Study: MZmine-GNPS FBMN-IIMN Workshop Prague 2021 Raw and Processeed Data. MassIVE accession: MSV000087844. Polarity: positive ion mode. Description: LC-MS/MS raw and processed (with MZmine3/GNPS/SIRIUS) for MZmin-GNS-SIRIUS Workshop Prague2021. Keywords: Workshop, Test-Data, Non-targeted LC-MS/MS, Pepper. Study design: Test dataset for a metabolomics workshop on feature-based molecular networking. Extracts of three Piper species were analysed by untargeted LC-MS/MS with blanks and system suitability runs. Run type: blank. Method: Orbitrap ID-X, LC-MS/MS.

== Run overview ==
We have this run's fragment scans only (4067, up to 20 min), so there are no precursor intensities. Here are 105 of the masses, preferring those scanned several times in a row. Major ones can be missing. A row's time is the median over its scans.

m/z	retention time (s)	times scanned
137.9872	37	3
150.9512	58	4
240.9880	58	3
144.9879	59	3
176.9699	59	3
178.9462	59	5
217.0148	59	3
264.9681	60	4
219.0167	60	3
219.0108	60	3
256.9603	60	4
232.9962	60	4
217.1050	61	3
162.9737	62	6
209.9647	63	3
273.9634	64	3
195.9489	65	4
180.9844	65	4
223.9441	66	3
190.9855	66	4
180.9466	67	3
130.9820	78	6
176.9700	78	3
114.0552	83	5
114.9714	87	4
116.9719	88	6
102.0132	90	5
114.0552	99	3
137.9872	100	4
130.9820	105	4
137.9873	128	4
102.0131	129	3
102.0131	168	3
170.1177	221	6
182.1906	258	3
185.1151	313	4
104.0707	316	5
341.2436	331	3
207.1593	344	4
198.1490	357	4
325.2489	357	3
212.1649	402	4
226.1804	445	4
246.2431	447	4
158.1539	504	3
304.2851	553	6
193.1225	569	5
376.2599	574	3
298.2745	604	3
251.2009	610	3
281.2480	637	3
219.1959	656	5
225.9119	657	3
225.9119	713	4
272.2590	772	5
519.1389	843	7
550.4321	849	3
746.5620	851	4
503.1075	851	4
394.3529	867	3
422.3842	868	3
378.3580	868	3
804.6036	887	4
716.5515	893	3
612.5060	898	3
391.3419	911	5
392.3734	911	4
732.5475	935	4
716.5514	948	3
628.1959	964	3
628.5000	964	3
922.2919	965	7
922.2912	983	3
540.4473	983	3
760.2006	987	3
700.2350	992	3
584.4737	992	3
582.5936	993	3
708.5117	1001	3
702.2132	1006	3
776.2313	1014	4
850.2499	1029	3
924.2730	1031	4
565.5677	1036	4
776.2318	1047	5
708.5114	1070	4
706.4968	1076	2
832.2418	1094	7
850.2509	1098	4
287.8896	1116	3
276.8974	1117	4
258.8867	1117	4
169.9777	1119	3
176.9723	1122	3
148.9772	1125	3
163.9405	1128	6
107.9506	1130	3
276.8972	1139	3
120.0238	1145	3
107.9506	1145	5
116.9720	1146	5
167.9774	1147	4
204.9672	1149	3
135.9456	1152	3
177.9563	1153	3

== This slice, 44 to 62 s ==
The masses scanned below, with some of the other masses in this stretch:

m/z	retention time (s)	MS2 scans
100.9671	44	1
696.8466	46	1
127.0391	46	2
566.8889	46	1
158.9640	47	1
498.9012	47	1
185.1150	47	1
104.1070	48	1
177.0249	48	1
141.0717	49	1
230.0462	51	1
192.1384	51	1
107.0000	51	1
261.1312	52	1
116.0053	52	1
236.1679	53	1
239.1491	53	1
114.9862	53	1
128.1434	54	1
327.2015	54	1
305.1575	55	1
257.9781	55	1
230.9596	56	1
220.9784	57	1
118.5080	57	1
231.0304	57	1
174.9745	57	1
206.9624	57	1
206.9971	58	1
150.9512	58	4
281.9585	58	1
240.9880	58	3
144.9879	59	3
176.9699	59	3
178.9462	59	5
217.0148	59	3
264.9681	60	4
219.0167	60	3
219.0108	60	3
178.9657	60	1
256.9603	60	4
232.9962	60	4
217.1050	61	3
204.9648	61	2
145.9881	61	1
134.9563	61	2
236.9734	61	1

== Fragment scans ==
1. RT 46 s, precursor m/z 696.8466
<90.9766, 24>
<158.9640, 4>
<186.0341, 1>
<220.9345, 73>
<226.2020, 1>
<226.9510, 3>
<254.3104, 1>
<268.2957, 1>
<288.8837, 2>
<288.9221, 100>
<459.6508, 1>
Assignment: Reads as inorganic or metal-containing ion.

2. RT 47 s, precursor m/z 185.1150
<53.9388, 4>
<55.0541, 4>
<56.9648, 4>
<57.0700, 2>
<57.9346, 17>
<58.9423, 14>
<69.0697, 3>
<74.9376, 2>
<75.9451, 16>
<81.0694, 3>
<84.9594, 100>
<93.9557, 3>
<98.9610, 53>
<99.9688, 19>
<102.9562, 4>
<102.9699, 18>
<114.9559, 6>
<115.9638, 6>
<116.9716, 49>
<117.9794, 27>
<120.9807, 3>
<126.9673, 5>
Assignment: Reads as inorganic or metal-containing ion.

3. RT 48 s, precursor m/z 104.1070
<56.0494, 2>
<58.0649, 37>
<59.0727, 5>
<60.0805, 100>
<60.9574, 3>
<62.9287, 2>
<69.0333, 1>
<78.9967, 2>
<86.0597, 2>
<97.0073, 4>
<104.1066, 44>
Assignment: Choline, C[N+](C)(C)CCO; C5H14NO, [M]+. No standard was run. Likely class: Organonitrogen compounds.
Peak assignments:
104.1066 C5H14NO+ (precursor)
60.0805 C3H10N+ protonated trimethylamine
58.0649 C3H8N+ dimethyliminium
Ranked candidates for C5H14NO [M]+:
Choline, C[N+](C)(C)CCO, p=0.96
none of these, p=0.04

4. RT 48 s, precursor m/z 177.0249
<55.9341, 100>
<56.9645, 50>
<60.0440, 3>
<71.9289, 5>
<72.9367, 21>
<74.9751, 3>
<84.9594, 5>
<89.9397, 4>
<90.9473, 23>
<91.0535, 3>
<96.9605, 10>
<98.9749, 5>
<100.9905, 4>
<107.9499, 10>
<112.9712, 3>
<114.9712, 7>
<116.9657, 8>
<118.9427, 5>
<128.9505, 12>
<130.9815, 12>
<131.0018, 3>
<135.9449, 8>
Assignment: Reads as inorganic or metal-containing ion.

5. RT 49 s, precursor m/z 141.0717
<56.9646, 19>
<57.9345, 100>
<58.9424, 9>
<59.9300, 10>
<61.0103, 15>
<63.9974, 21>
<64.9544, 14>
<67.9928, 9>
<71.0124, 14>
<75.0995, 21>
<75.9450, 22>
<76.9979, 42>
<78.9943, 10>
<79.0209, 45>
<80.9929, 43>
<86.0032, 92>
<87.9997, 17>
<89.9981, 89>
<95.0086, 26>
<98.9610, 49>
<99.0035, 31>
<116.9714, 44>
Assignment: Not annotated.

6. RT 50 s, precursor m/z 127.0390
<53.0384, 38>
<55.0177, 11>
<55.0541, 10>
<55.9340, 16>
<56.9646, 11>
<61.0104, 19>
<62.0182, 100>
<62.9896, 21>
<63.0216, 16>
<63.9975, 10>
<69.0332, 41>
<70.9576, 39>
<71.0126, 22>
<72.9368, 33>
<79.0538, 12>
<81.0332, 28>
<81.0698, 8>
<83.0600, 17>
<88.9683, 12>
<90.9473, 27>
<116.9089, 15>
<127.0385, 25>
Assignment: Ion formula C6H7O3+; adduct and structure open. A better scan would help confirm this. Some main peaks are unassigned, so the spectrum may be mixed.

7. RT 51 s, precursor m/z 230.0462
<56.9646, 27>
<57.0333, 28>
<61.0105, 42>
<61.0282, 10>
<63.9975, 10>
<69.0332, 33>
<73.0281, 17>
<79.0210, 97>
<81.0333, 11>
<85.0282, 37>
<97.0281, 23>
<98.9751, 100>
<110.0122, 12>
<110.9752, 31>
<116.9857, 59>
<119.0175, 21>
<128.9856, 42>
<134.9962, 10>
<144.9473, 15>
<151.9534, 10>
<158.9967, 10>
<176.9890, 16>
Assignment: Best ion formula, uncertain: C7H13NNaO4S+.
Peak assignments:
110.9752 CH3O4S+
98.9751 H3O4S+
97.0281 C5H5O2+
85.0282 C4H5O2+
81.0333 C5H5O+
79.0210 C2H7OS+
73.0281 C3H5O2+
69.0332 C4H5O+
61.0282 C2H5O2+
61.0105 C2H5S+
57.0333 C3H5O+
Ranked candidates for C7H13NO4S [M+Na]+:
S-(2-Hydroxyethyl)-N-acetyl-cysteine, CC(=O)NC(CSCCO)C(=O)O, p=0.10
none of these, p=0.90

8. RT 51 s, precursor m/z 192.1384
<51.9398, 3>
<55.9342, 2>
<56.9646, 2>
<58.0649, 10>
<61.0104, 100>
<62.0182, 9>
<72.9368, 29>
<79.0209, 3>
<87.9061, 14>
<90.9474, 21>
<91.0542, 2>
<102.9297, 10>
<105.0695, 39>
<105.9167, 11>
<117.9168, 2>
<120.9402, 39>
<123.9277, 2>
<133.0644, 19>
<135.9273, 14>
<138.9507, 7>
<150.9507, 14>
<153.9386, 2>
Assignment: Best ion formula, uncertain: C12H18NO+. Some main peaks are unassigned, so the spectrum may be mixed.

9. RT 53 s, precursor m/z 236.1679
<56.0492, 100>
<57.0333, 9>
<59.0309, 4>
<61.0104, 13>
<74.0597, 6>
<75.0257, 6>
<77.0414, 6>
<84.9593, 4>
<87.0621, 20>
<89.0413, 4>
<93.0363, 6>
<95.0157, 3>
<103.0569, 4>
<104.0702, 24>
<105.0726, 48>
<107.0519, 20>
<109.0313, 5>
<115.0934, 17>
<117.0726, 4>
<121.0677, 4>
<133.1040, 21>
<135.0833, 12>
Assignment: Tentative formulas, best first: C11H26NO2S+, score 0.58. The first would be C11H25NO2S as [M+H]+. If C11H26NO2S+: assigned ions: 135.0833 C6H15OS+, 133.1040 C7H17S+, 121.0677 C5H13OS+, 117.0726 C6H13S+, 109.0313 C3H9O2S+, 107.0519 C4H11OS+, 105.0726 C5H13S+, 104.0702 C4H10NO2+, 93.0363 C3H9OS+, 77.0414 C3H9S+, 75.0257 C3H7S+, 74.0597 C3H8NO+, 61.0104 C2H5S+, 57.0333 C3H5O+, 56.0492 C3H6N+.

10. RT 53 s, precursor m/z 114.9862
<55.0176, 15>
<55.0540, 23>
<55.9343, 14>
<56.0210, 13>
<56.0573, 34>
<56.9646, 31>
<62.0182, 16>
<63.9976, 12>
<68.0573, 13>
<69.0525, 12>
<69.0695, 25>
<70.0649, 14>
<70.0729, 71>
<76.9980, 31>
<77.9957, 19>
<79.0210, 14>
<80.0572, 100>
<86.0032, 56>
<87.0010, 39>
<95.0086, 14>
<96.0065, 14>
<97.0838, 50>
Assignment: No annotation.

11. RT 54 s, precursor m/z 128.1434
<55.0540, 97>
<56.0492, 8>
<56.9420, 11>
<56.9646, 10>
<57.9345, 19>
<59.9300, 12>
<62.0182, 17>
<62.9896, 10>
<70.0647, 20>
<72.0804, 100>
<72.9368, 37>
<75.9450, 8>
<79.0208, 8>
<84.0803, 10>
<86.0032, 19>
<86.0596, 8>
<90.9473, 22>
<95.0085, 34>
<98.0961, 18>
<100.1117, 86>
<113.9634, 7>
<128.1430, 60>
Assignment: Ion C8H18N+, likely [M+H]+ of C8H17N; structure open.
Peak assignments:
128.1430 C8H18N+ (precursor)
100.1117 C6H14N+ (loss of C2H4)
98.0961 C6H12N+ (loss of C2H6)
84.0803 C5H10N+ (loss of C3H8)
72.0804 C4H10N+ (loss of C4H8)
70.0647 C4H8N+ (loss of C4H10)
56.0492 C3H6N+ (loss of C5H12)
55.0540 C4H7+ (loss of C4H11N)

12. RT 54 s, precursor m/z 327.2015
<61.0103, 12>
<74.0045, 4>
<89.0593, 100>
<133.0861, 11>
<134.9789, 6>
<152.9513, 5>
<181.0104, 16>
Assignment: Tentatively heptaethylene glycol, OCCOCCOCCOCCOCCOCCOCCO (C14H30O8, [M+H]+). Likely class: Organooxygen compounds.
Peak assignments:
133.0861 C6H13O3+
89.0593 C4H9O2+
Ranked candidates for C14H30O8 [M+H]+:
heptaethylene glycol, OCCOCCOCCOCCOCCOCCOCCO, p=0.66
none of these, p=0.34

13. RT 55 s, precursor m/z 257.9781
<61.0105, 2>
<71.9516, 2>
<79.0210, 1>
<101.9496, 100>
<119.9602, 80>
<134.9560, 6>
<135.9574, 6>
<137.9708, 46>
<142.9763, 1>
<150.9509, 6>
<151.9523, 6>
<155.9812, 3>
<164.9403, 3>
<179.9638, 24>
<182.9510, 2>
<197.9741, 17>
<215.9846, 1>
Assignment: Reads as inorganic or metal-containing ion.

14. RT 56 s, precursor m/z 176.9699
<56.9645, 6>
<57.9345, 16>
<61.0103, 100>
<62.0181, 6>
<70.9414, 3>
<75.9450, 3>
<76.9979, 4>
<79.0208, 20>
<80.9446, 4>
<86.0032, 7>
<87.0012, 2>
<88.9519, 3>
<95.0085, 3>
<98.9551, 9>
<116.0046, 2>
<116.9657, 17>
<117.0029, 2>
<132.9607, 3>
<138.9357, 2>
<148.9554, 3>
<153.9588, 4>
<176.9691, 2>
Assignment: Reads as inorganic or metal-containing ion.

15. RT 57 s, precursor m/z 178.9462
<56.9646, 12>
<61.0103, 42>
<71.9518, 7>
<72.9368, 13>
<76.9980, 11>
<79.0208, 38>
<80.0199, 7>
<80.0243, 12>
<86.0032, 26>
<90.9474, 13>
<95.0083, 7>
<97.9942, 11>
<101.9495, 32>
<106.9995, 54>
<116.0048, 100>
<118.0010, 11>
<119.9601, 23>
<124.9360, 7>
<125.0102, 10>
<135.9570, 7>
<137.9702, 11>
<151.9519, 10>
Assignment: Reads as inorganic or metal-containing ion. A better scan would help confirm this.

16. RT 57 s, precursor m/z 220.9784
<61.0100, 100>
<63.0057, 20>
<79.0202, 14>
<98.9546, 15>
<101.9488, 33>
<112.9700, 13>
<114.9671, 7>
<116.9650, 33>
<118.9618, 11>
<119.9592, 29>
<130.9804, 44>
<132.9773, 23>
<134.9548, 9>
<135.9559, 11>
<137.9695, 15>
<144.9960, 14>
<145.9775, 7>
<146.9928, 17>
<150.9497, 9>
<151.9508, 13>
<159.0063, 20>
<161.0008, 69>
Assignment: Reads as inorganic or metal-containing ion.

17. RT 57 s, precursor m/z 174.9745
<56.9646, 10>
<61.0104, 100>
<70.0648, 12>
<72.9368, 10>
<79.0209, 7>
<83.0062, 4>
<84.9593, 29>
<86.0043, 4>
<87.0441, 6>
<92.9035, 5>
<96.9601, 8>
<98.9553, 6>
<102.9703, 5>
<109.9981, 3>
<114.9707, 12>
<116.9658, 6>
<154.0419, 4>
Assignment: No confident match or formula.

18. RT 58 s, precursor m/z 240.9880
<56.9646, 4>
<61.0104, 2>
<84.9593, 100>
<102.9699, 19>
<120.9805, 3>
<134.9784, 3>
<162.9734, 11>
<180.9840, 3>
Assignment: Reads as inorganic or metal-containing ion. A better scan would help confirm this.

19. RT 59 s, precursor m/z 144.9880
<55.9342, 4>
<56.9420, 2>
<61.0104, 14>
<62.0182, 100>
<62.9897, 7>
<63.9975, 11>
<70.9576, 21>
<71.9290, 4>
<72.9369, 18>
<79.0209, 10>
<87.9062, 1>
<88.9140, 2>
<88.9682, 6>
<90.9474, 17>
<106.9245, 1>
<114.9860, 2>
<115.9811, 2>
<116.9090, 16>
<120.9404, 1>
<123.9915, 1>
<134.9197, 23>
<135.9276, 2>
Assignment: Reads as inorganic or metal-containing ion.

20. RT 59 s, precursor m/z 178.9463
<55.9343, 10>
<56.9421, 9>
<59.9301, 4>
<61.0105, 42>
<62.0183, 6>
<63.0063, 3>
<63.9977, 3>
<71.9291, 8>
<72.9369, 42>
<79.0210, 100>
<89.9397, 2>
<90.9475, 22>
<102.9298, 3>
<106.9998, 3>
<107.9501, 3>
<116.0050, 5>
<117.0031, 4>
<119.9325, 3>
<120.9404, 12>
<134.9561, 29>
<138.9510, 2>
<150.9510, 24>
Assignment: Reads as inorganic or metal-containing ion.

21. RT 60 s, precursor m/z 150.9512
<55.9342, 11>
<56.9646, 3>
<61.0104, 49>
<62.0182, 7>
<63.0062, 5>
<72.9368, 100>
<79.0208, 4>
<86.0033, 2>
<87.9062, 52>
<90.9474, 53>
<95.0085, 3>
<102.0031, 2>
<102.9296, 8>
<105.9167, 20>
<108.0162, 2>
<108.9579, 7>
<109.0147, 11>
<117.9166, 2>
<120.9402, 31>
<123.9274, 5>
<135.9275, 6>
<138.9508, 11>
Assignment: Reads as inorganic or metal-containing ion.

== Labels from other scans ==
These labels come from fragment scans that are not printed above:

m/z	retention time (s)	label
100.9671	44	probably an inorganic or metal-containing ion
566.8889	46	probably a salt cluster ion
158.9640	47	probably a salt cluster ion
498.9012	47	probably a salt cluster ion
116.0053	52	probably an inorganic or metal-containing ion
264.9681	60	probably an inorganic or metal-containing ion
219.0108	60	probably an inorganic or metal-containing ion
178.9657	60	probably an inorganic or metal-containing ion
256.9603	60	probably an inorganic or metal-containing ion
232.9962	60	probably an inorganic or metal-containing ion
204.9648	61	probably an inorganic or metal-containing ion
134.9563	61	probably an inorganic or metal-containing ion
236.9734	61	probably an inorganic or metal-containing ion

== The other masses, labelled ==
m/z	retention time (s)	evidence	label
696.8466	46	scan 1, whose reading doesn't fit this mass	not assigned
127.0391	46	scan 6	probably C6H7O3+ (the spectrum may be mixed)
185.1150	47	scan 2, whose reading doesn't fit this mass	not assigned
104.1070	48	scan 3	Choline, C5H14NO [M]+
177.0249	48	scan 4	probably an inorganic or metal-containing ion
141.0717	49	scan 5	not assigned
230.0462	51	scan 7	tentatively C7H13NNaO4S+
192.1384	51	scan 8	tentatively C12H18NO+ (the spectrum may be mixed)
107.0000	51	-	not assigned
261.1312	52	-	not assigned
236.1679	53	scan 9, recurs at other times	not assigned (perhaps background, or a peak's tail)
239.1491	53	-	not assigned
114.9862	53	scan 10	not assigned
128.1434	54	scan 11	probably C8H17N [M+H]+
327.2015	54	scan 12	tentatively heptaethylene glycol, C14H30O8 [M+H]+, usually a lab contaminant
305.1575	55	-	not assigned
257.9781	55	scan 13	probably an inorganic or metal-containing ion
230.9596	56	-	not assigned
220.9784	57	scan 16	probably an inorganic or metal-containing ion
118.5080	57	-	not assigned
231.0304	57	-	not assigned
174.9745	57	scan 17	not assigned
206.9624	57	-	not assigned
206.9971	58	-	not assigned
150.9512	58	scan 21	probably an inorganic or metal-containing ion
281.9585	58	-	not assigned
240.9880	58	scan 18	probably an inorganic or metal-containing ion
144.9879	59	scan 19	probably an inorganic or metal-containing ion
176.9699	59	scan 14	probably an inorganic or metal-containing ion
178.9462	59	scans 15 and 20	probably an inorganic or metal-containing ion
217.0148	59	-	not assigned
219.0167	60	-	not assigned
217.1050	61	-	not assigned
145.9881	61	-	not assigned